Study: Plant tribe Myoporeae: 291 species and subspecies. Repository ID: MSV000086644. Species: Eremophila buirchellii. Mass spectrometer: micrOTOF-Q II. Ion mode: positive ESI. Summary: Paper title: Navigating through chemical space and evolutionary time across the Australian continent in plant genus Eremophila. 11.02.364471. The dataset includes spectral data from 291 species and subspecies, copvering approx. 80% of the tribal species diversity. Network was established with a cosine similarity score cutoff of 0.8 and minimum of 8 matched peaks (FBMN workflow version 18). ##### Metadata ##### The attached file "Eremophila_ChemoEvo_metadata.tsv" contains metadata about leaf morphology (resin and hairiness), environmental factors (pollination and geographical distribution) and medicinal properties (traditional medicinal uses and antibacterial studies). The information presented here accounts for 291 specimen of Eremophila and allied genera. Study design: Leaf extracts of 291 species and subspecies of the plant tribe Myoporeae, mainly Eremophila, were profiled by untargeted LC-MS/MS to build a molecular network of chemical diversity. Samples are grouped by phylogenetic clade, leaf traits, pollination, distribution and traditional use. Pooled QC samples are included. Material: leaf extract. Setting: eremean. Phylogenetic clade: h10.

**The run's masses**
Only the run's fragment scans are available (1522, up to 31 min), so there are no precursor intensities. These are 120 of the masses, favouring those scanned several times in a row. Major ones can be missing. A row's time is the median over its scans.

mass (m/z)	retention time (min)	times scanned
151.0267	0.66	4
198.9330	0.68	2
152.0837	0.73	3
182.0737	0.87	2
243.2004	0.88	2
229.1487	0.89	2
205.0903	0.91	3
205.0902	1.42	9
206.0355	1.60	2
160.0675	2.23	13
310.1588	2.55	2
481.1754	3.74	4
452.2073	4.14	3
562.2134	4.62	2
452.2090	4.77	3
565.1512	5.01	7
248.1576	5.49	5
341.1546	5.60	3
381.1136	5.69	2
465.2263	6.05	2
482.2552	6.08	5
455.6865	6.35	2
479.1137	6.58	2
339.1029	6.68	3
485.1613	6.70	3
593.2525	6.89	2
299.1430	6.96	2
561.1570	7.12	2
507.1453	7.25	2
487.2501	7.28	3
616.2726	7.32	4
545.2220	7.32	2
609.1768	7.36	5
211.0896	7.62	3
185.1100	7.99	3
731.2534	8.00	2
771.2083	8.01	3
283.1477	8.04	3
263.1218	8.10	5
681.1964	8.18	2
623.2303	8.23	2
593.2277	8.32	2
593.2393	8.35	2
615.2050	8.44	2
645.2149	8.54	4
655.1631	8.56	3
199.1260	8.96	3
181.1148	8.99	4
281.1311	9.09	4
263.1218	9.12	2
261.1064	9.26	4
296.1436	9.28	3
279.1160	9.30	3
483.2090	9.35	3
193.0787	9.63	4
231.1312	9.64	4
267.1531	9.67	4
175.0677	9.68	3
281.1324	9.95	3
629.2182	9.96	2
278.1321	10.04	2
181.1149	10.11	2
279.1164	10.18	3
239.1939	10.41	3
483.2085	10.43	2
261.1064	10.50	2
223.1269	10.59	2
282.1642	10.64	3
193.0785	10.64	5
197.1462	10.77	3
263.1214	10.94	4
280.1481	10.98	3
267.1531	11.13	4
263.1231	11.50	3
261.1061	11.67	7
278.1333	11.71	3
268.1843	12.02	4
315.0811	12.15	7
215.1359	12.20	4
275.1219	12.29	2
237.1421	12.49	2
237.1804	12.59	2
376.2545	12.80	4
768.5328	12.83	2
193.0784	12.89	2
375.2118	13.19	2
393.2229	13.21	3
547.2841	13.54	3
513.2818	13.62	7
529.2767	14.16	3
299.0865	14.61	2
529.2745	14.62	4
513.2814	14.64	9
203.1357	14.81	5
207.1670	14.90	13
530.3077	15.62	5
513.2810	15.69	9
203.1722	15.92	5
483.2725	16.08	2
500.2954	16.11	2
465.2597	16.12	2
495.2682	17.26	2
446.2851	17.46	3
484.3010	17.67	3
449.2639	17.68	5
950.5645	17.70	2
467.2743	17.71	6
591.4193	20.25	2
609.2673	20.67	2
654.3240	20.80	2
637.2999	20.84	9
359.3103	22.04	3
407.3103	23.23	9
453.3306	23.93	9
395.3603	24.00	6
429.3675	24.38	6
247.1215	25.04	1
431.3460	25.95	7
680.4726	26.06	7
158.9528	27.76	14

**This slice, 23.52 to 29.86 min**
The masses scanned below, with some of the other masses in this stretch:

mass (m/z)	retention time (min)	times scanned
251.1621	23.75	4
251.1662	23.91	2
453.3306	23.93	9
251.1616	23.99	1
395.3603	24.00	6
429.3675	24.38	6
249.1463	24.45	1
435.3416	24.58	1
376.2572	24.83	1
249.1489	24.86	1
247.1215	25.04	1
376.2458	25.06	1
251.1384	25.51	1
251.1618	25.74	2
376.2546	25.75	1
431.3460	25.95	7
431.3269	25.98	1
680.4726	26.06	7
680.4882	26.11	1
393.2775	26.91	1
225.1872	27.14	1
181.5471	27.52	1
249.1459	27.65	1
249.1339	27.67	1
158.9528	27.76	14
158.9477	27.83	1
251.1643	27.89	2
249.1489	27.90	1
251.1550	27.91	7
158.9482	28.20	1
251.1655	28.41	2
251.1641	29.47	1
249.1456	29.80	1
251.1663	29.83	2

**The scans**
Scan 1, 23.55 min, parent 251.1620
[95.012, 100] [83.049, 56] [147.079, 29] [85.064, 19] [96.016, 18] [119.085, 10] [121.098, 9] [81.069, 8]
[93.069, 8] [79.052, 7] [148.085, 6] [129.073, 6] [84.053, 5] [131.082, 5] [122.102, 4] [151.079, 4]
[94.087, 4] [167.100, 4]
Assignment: Ion C15H23O3+, likely [M+H]+ of C15H22O3; structure open. This scan alone may not settle the call. (p = 0.77).
Candidates for C15H22O3 [M+H]+, with the chance of each: 39% Myoporone, CC(C)CC(=O)CC(C)CCC(=O)c1ccoc1; 5% 1-(furan-3-yl)-5-hydroxy-4,8-dimethylnon-7-en-1-one, CC(C)=CCC(O)C(C)CCC(=O)c1ccoc1; 4% CC(C)CC(=O)C1C(C)CCC1(O)c1ccoc1; 4% CC(C)CC1(O)CC(C)CC1C(=O)c1ccoc1; 48% other
Peaks: 79.052 C6H7+; 81.069 C6H9+; 83.049 C5H7O+; 85.064 C5H9O+; 93.069 C7H9+; 95.012 C5H3O2+; 119.085 C9H11+

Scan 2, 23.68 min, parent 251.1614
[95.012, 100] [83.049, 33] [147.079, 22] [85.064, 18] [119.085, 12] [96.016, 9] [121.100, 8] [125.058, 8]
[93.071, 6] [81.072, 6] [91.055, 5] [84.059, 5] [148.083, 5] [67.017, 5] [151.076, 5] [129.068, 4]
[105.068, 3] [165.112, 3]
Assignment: Tentatively Myoporone, CC(C)CC(=O)CC(C)CCC(=O)c1ccoc1 or a related isomer (C15H22O3, [M+H]+). (p = 0.51).
Candidates for C15H22O3 [M+H]+, with the chance of each: 30% Myoporone, CC(C)CC(=O)CC(C)CCC(=O)c1ccoc1; 7% 1-(furan-3-yl)-5-hydroxy-4,8-dimethylnon-7-en-1-one, CC(C)=CCC(O)C(C)CCC(=O)c1ccoc1; 5% CC(C)CC(=O)C1C(C)CCC1(O)c1ccoc1; 5% CC(C)CC1(O)CC(C)CC1C(=O)c1ccoc1; 53% other
Peaks: 67.017 C4H3O+; 83.049 C5H7O+; 85.064 C5H9O+; 91.055 C7H7+; 93.071 C7H9+; 95.012 C5H3O2+; 119.085 C9H11+; 125.058 C7H9O2+; 151.076 C9H11O2+

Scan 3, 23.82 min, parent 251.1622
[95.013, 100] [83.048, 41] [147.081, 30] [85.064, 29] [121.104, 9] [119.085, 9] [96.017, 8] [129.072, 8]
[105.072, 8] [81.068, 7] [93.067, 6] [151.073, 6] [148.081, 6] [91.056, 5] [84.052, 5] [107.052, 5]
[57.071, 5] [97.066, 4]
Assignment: Ion C15H23O3+, likely [M+H]+ of C15H22O3; structure open. This scan alone may not settle the call. (p = 0.80).
Candidates for C15H22O3 [M+H]+, with the chance of each: 44% Myoporone, CC(C)CC(=O)CC(C)CCC(=O)c1ccoc1; 6% 1-(furan-3-yl)-5-hydroxy-4,8-dimethylnon-7-en-1-one, CC(C)=CCC(O)C(C)CCC(=O)c1ccoc1; 5% CC(C)CC(=O)C1C(C)CCC1(O)c1ccoc1; 4% CC(C)CC1(O)CC(C)CC1C(=O)c1ccoc1; 41% other
Peaks: 57.071 C4H9+; 83.048 C5H7O+; 85.064 C5H9O+; 95.013 C5H3O2+; 119.085 C9H11+

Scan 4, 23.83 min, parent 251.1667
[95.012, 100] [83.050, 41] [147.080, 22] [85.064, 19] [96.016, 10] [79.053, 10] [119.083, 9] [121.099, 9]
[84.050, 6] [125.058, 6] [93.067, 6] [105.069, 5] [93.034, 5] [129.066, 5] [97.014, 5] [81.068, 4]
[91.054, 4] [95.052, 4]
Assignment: Tentatively Myoporone, CC(C)CC(=O)CC(C)CCC(=O)c1ccoc1 or a related isomer (C15H22O3, [M+H]+). (p = 0.51).
Candidates for C15H22O3 [M+H]+, with the chance of each: 30% Myoporone, CC(C)CC(=O)CC(C)CCC(=O)c1ccoc1; 7% 1-(furan-3-yl)-5-hydroxy-4,8-dimethylnon-7-en-1-one, CC(C)=CCC(O)C(C)CCC(=O)c1ccoc1; 5% CC(C)CC(=O)C1C(C)CCC1(O)c1ccoc1; 5% CC(C)CC1(O)CC(C)CC1C(=O)c1ccoc1; 53% other
Peaks: 79.053 C6H7+; 83.050 C5H7O+; 85.064 C5H9O+; 93.034 C6H5O+; 95.012 C5H3O2+; 105.069 C8H9+; 125.058 C7H9O2+

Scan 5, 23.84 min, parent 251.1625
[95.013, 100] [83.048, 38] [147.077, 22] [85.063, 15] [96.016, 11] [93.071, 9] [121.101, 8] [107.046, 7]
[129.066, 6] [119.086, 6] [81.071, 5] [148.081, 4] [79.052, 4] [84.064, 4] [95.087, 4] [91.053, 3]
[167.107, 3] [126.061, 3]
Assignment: Tentatively Myoporone, CC(C)CC(=O)CC(C)CCC(=O)c1ccoc1 or a related isomer (C15H22O3, [M+H]+). (p = 0.51).
Candidates for C15H22O3 [M+H]+, with the chance of each: 30% Myoporone, CC(C)CC(=O)CC(C)CCC(=O)c1ccoc1; 7% 1-(furan-3-yl)-5-hydroxy-4,8-dimethylnon-7-en-1-one, CC(C)=CCC(O)C(C)CCC(=O)c1ccoc1; 5% CC(C)CC(=O)C1C(C)CCC1(O)c1ccoc1; 5% CC(C)CC1(O)CC(C)CC1C(=O)c1ccoc1; 53% other
Peaks: 81.071 C6H9+; 83.048 C5H7O+; 85.063 C5H9O+; 93.071 C7H9+; 95.013 C5H3O2+; 119.086 C9H11+

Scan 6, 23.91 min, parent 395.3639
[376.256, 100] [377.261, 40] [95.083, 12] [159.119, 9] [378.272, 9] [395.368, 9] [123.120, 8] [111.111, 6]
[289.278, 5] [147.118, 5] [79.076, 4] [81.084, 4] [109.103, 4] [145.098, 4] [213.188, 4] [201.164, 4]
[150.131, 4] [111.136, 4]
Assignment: Best ion formula, uncertain: C29H47+. This scan alone may not settle the call. Some main peaks are unassigned, so the spectrum may be mixed.

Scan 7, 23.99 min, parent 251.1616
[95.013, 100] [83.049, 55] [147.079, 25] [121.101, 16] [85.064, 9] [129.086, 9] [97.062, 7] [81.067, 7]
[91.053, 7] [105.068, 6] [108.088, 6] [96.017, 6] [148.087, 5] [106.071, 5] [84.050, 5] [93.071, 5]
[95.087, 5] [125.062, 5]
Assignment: Ion C15H23O3+, likely [M+H]+ of C15H22O3; structure open. This scan alone may not settle the call. (p = 0.80).
Candidates for C15H22O3 [M+H]+, with the chance of each: 44% Myoporone, CC(C)CC(=O)CC(C)CCC(=O)c1ccoc1; 6% 1-(furan-3-yl)-5-hydroxy-4,8-dimethylnon-7-en-1-one, CC(C)=CCC(O)C(C)CCC(=O)c1ccoc1; 5% CC(C)CC(=O)C1C(C)CCC1(O)c1ccoc1; 4% CC(C)CC1(O)CC(C)CC1C(=O)c1ccoc1; 41% other
Peaks: 83.049 C5H7O+; 85.064 C5H9O+; 91.053 C7H7+; 93.071 C7H9+; 95.013 C5H3O2+; 95.087 C7H11+

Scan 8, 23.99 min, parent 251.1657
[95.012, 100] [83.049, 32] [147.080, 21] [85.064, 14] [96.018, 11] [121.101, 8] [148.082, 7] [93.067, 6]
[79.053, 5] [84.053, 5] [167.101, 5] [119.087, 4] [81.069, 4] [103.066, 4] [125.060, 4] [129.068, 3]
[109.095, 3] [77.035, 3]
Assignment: Tentatively Myoporone, CC(C)CC(=O)CC(C)CCC(=O)c1ccoc1 or a related isomer (C15H22O3, [M+H]+). (p = 0.51).
Candidates for C15H22O3 [M+H]+, with the chance of each: 30% Myoporone, CC(C)CC(=O)CC(C)CCC(=O)c1ccoc1; 7% 1-(furan-3-yl)-5-hydroxy-4,8-dimethylnon-7-en-1-one, CC(C)=CCC(O)C(C)CCC(=O)c1ccoc1; 5% CC(C)CC(=O)C1C(C)CCC1(O)c1ccoc1; 5% CC(C)CC1(O)CC(C)CC1C(=O)c1ccoc1; 53% other
Peaks: 79.053 C6H7+; 83.049 C5H7O+; 85.064 C5H9O+; 95.012 C5H3O2+

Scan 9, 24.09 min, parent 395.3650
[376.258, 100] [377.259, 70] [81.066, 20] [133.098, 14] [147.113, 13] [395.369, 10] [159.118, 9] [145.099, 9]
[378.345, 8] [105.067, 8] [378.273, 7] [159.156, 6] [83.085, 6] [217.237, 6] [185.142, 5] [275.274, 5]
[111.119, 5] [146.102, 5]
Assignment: The ion is C29H47+. This scan alone may not settle the call. Some main peaks are unassigned, so the spectrum may be mixed.

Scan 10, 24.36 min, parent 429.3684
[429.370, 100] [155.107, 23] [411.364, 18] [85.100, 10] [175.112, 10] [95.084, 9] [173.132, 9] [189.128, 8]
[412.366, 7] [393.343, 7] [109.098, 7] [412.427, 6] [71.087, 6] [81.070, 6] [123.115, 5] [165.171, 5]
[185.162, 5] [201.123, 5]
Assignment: Best ion formula, uncertain: C29H49O2+. This scan alone may not settle the call. (p = 0.80).
Peaks: 71.087 C5H11+; 81.070 C6H9+; 85.100 C6H13+; 95.084 C7H11+; 123.115 C9H15+; 155.107 C9H15O2+; 173.132 C13H17+; 175.112 C12H15O+; 189.128 C13H17O+; 411.364 C29H47O+; 429.370 C29H49O2+ (precursor)

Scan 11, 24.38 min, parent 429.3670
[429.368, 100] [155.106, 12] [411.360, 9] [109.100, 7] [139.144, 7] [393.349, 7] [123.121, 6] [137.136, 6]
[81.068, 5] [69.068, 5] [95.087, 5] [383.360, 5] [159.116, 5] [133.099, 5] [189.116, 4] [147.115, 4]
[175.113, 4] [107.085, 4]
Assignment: Best ion formula, uncertain: C29H49O2+. This scan alone may not settle the call.

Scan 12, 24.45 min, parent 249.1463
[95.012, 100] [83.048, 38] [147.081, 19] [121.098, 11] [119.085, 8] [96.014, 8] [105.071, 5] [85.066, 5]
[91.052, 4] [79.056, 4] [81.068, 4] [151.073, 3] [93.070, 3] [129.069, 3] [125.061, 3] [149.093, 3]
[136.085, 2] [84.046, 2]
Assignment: Ion C15H21O3+, likely [M+H]+ of C15H20O3; structure open. (p = 0.81).
Candidates, with the chance of each: 32% 1-(furan-3-yl)-4,8-dimethylnon-7-ene-1,6-dione, CC(C)=CC(=O)CC(C)CCC(=O)c1ccoc1 as [M+H]+; 17% Athanagrandione, CC(C)CC(=O)CC(C)(O)CCC(=O)c1ccoc1 as [M+H-H2O]+; 51% other
Peaks: 79.056 C6H7+; 83.048 C5H7O+; 85.066 C5H9O+; 95.012 C5H3O2+; 105.071 C8H9+; 119.085 C9H11+

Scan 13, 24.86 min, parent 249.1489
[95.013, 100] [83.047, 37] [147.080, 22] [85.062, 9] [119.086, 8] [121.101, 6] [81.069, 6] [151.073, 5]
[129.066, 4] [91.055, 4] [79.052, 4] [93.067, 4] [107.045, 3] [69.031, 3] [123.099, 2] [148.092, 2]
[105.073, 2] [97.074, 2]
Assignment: Ion C15H21O3+, likely [M+H]+ of C15H20O3; structure open. (p = 0.89).
Candidates for C15H20O3 [M+H]+, with the chance of each: 23% Dehydrongaione, CC(C)=CC(=O)CC1(C)CCC(c2ccoc2)O1; 8% 1-(furan-3-yl)-4,8-dimethylnon-7-ene-1,6-dione, CC(C)=CC(=O)CC(C)CCC(=O)c1ccoc1; 7% CC(C)=CC(=O)C1C(C)CCC1(O)c1ccoc1; 62% other
Peaks: 81.069 C6H9+; 83.047 C5H7O+; 95.013 C5H3O2+; 119.086 C9H11+

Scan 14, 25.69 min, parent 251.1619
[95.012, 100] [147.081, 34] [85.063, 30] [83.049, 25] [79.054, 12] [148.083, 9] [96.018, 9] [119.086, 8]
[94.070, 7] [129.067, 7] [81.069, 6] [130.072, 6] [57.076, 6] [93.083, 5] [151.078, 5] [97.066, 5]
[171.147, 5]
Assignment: Ion C15H23O3+, likely [M+H]+ of C15H22O3; structure open. This scan alone may not settle the call. (p = 0.77).
Candidates for C15H22O3 [M+H]+, with the chance of each: 39% Myoporone, CC(C)CC(=O)CC(C)CCC(=O)c1ccoc1; 5% 1-(furan-3-yl)-5-hydroxy-4,8-dimethylnon-7-en-1-one, CC(C)=CCC(O)C(C)CCC(=O)c1ccoc1; 4% CC(C)CC(=O)C1C(C)CCC1(O)c1ccoc1; 4% CC(C)CC1(O)CC(C)CC1C(=O)c1ccoc1; 48% other
Peaks: 79.054 C6H7+; 81.069 C6H9+; 83.049 C5H7O+; 85.063 C5H9O+; 95.012 C5H3O2+; 97.066 C6H9O+; 119.086 C9H11+

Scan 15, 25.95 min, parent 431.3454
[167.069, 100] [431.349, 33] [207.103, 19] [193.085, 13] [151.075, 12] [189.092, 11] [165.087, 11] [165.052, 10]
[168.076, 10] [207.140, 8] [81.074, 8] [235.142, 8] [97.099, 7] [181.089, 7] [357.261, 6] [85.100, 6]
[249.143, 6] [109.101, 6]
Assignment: Ion C28H47O3+, likely [M+H]+ of C28H46O3; structure open. (p = 0.72).
Candidates for C28H46O3 [M+H]+, with the chance of each: 25% CC(=CCC1=C(O)C(C)=C(C)C(=O)C1=O)CCCC(C)CCCC(C)CCCC(C)C; 19% CC1=C(C)C2=C(CCC(C)(CCCC(C)CCCC(C)CCCC(C)C)O2)C(=O)C1=O; 3% 2-hexadecyl-2,7,8-trimethyl-3,4-dihydrochromene-5,6-dione, CCCCCCCCCCCCCCCCC1(C)CCC2=C(O1)C(C)=C(C)C(=O)C2=O; 53% other
Peaks: 85.100 C6H13+; 109.101 C8H13+; 151.075 C9H11O2+; 167.069 C9H11O3+; 189.092 C12H13O2+; 193.085 C11H13O3+; 207.103 C12H15O3+; 207.140 C13H19O2+; 431.349 C28H47O3+ (precursor)

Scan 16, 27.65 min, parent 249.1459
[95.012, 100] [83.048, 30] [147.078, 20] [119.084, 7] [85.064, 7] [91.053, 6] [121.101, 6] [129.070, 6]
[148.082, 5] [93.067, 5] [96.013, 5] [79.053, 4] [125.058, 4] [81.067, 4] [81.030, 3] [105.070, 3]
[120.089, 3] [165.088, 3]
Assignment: Ion C15H21O3+, likely [M+H]+ of C15H20O3; structure open. (p = 0.82).
Candidates, with the chance of each: 32% 1-(furan-3-yl)-4,8-dimethylnon-7-ene-1,6-dione, CC(C)=CC(=O)CC(C)CCC(=O)c1ccoc1 as [M+H]+; 17% Athanagrandione, CC(C)CC(=O)CC(C)(O)CCC(=O)c1ccoc1 as [M+H-H2O]+; 51% other
Peaks: 79.053 C6H7+; 83.048 C5H7O+; 85.064 C5H9O+; 91.053 C7H7+; 95.012 C5H3O2+; 119.084 C9H11+

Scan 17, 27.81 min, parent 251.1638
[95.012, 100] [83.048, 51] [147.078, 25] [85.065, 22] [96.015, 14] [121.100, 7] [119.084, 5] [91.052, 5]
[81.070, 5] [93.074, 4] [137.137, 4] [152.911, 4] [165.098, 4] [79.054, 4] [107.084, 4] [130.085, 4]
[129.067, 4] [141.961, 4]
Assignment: Tentatively Myoporone, CC(C)CC(=O)CC(C)CCC(=O)c1ccoc1 or a related isomer (C15H22O3, [M+H]+). (p = 0.51).
Candidates for C15H22O3 [M+H]+, with the chance of each: 30% Myoporone, CC(C)CC(=O)CC(C)CCC(=O)c1ccoc1; 7% 1-(furan-3-yl)-5-hydroxy-4,8-dimethylnon-7-en-1-one, CC(C)=CCC(O)C(C)CCC(=O)c1ccoc1; 5% CC(C)CC(=O)C1C(C)CCC1(O)c1ccoc1; 5% CC(C)CC1(O)CC(C)CC1C(=O)c1ccoc1; 53% other
Peaks: 79.054 C6H7+; 81.070 C6H9+; 83.048 C5H7O+; 85.065 C5H9O+; 91.052 C7H7+; 95.012 C5H3O2+; 119.084 C9H11+

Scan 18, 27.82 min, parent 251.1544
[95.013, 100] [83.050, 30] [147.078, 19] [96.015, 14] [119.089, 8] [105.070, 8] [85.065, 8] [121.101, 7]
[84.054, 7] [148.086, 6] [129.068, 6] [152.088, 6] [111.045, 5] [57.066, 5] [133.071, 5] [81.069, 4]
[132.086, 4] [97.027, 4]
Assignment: Best ion formula, uncertain: C15H21O3+. What was isolated is the M+2 isotope of that ion. (p = 0.75)

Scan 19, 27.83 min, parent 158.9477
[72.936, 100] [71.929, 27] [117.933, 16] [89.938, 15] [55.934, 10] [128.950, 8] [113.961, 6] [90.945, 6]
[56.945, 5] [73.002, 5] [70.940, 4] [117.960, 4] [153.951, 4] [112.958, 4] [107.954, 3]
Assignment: Likely inorganic or metal-containing ion. (p = 0.80)

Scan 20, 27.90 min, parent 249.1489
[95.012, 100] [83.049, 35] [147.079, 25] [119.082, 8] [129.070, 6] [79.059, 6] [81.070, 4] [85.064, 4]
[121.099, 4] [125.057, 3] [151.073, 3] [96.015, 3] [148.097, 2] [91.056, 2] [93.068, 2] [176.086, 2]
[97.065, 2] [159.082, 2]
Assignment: Ion C15H21O3+, likely [M+H]+ of C15H20O3; structure open. (p = 0.82).
Candidates, with the chance of each: 32% 1-(furan-3-yl)-4,8-dimethylnon-7-ene-1,6-dione, CC(C)=CC(=O)CC(C)CCC(=O)c1ccoc1 as [M+H]+; 17% Athanagrandione, CC(C)CC(=O)CC(C)(O)CCC(=O)c1ccoc1 as [M+H-H2O]+; 51% other
Peaks: 81.070 C6H9+; 83.049 C5H7O+; 95.012 C5H3O2+

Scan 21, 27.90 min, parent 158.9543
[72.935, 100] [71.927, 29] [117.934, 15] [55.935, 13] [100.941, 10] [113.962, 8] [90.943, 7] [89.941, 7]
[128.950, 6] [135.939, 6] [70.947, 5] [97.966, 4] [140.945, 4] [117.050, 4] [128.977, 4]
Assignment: Likely inorganic or metal-containing ion. (p = 0.80)

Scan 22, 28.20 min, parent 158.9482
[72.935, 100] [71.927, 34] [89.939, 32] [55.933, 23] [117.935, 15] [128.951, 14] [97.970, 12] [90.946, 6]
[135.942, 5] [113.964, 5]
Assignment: Likely inorganic or metal-containing ion. (p = 0.80)

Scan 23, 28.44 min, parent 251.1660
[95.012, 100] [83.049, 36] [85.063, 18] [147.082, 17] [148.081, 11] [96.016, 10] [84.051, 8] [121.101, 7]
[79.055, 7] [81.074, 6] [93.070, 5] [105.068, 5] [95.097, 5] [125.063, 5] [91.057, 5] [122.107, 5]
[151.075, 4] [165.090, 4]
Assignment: Tentatively Myoporone, CC(C)CC(=O)CC(C)CCC(=O)c1ccoc1 or a related isomer (C15H22O3, [M+H]+). (p = 0.51).
Candidates for C15H22O3 [M+H]+, with the chance of each: 30% Myoporone, CC(C)CC(=O)CC(C)CCC(=O)c1ccoc1; 7% 1-(furan-3-yl)-5-hydroxy-4,8-dimethylnon-7-en-1-one, CC(C)=CCC(O)C(C)CCC(=O)c1ccoc1; 5% CC(C)CC(=O)C1C(C)CCC1(O)c1ccoc1; 5% CC(C)CC1(O)CC(C)CC1C(=O)c1ccoc1; 53% other
Peaks: 79.055 C6H7+; 83.049 C5H7O+; 85.063 C5H9O+; 93.070 C7H9+; 95.012 C5H3O2+; 105.068 C8H9+; 151.075 C9H11O2+

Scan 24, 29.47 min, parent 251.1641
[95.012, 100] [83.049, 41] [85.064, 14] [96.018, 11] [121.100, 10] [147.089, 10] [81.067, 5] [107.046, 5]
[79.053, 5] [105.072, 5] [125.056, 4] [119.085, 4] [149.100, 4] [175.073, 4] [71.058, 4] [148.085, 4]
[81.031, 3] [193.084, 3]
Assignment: Tentatively Myoporone, CC(C)CC(=O)CC(C)CCC(=O)c1ccoc1 or a related isomer (C15H22O3, [M+H]+). (p = 0.51).
Candidates for C15H22O3 [M+H]+, with the chance of each: 29% Myoporone, CC(C)CC(=O)CC(C)CCC(=O)c1ccoc1; 7% 1-(furan-3-yl)-5-hydroxy-4,8-dimethylnon-7-en-1-one, CC(C)=CCC(O)C(C)CCC(=O)c1ccoc1; 5% CC(C)CC(=O)C1C(C)CCC1(O)c1ccoc1; 5% CC(C)CC1(O)CC(C)CC1C(=O)c1ccoc1; 54% other
Peaks: 79.053 C6H7+; 83.049 C5H7O+; 85.064 C5H9O+; 95.012 C5H3O2+

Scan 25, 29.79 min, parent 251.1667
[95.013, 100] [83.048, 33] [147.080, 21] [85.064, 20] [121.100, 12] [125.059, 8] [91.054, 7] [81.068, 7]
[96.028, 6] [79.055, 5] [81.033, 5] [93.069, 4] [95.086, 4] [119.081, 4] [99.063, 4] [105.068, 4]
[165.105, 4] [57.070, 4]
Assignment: Tentatively Myoporone, CC(C)CC(=O)CC(C)CCC(=O)c1ccoc1 or a related isomer (C15H22O3, [M+H]+). (p = 0.51).
Candidates for C15H22O3 [M+H]+, with the chance of each: 29% Myoporone, CC(C)CC(=O)CC(C)CCC(=O)c1ccoc1; 7% 1-(furan-3-yl)-5-hydroxy-4,8-dimethylnon-7-en-1-one, CC(C)=CCC(O)C(C)CCC(=O)c1ccoc1; 5% CC(C)CC(=O)C1C(C)CCC1(O)c1ccoc1; 5% CC(C)CC1(O)CC(C)CC1C(=O)c1ccoc1; 54% other
Peaks: 79.055 C6H7+; 81.033 C5H5O+; 81.068 C6H9+; 83.048 C5H7O+; 85.064 C5H9O+; 91.054 C7H7+; 93.069 C7H9+; 95.013 C5H3O2+; 95.086 C7H11+; 125.059 C7H9O2+

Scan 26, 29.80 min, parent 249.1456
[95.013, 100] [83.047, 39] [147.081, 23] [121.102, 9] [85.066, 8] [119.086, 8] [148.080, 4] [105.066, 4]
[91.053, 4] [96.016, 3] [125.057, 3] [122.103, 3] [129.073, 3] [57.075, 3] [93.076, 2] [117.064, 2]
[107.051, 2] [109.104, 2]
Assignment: Ion C15H21O3+, likely [M+H]+ of C15H20O3; structure open. (p = 0.81).
Candidates, with the chance of each: 32% 1-(furan-3-yl)-4,8-dimethylnon-7-ene-1,6-dione, CC(C)=CC(=O)CC(C)CCC(=O)c1ccoc1 as [M+H]+; 17% Athanagrandione, CC(C)CC(=O)CC(C)(O)CCC(=O)c1ccoc1 as [M+H-H2O]+; 51% other
Peaks: 83.047 C5H7O+; 85.066 C5H9O+; 95.013 C5H3O2+; 119.086 C9H11+

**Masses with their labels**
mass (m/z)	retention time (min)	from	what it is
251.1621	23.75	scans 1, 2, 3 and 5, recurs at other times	tentatively Myoporone or an isomer, C15H22O3 [M+H]+ (perhaps background, or a peak's tail)
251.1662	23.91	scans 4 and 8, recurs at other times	tentatively Myoporone or an isomer, C15H22O3 [M+H]+ (perhaps background, or a peak's tail)
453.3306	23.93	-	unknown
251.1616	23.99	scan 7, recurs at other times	probably C15H22O3 [M+H]+ (perhaps background, or a peak's tail)
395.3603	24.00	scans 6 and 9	tentatively C29H47+ (the spectrum may be mixed)
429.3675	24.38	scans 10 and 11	tentatively C29H49O2+
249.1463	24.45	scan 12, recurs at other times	probably C15H20O3 [M+H]+ (perhaps background, or a peak's tail)
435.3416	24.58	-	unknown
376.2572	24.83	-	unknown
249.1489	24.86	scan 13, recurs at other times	probably C15H20O3 [M+H]+ (perhaps background, or a peak's tail)
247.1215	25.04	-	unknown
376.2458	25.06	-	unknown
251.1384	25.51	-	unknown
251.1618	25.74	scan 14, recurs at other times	probably C15H22O3 [M+H]+ (perhaps background, or a peak's tail)
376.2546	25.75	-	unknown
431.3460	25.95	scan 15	probably C28H46O3 [M+H]+
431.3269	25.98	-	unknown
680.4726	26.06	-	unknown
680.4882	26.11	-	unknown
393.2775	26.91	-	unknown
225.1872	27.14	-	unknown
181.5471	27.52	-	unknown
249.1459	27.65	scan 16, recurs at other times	probably C15H20O3 [M+H]+ (perhaps background, or a peak's tail)
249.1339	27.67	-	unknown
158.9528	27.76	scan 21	probably an inorganic or metal-containing ion
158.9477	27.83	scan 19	probably an inorganic or metal-containing ion
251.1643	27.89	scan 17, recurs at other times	tentatively Myoporone or an isomer, C15H22O3 [M+H]+ (perhaps background, or a peak's tail)
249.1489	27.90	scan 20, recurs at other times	probably C15H20O3 [M+H]+ (perhaps background, or a peak's tail)
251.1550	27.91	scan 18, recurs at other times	perhaps an isotope peak of C15H21O3+ (perhaps background, or a peak's tail)
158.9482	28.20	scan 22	probably an inorganic or metal-containing ion
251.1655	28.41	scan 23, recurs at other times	tentatively Myoporone or an isomer, C15H22O3 [M+H]+ (perhaps background, or a peak's tail)
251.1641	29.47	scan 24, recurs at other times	tentatively Myoporone or an isomer, C15H22O3 [M+H]+ (perhaps background, or a peak's tail)
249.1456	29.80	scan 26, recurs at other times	probably C15H20O3 [M+H]+ (perhaps background, or a peak's tail)
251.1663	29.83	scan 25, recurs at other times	tentatively Myoporone or an isomer, C15H22O3 [M+H]+ (perhaps background, or a peak's tail)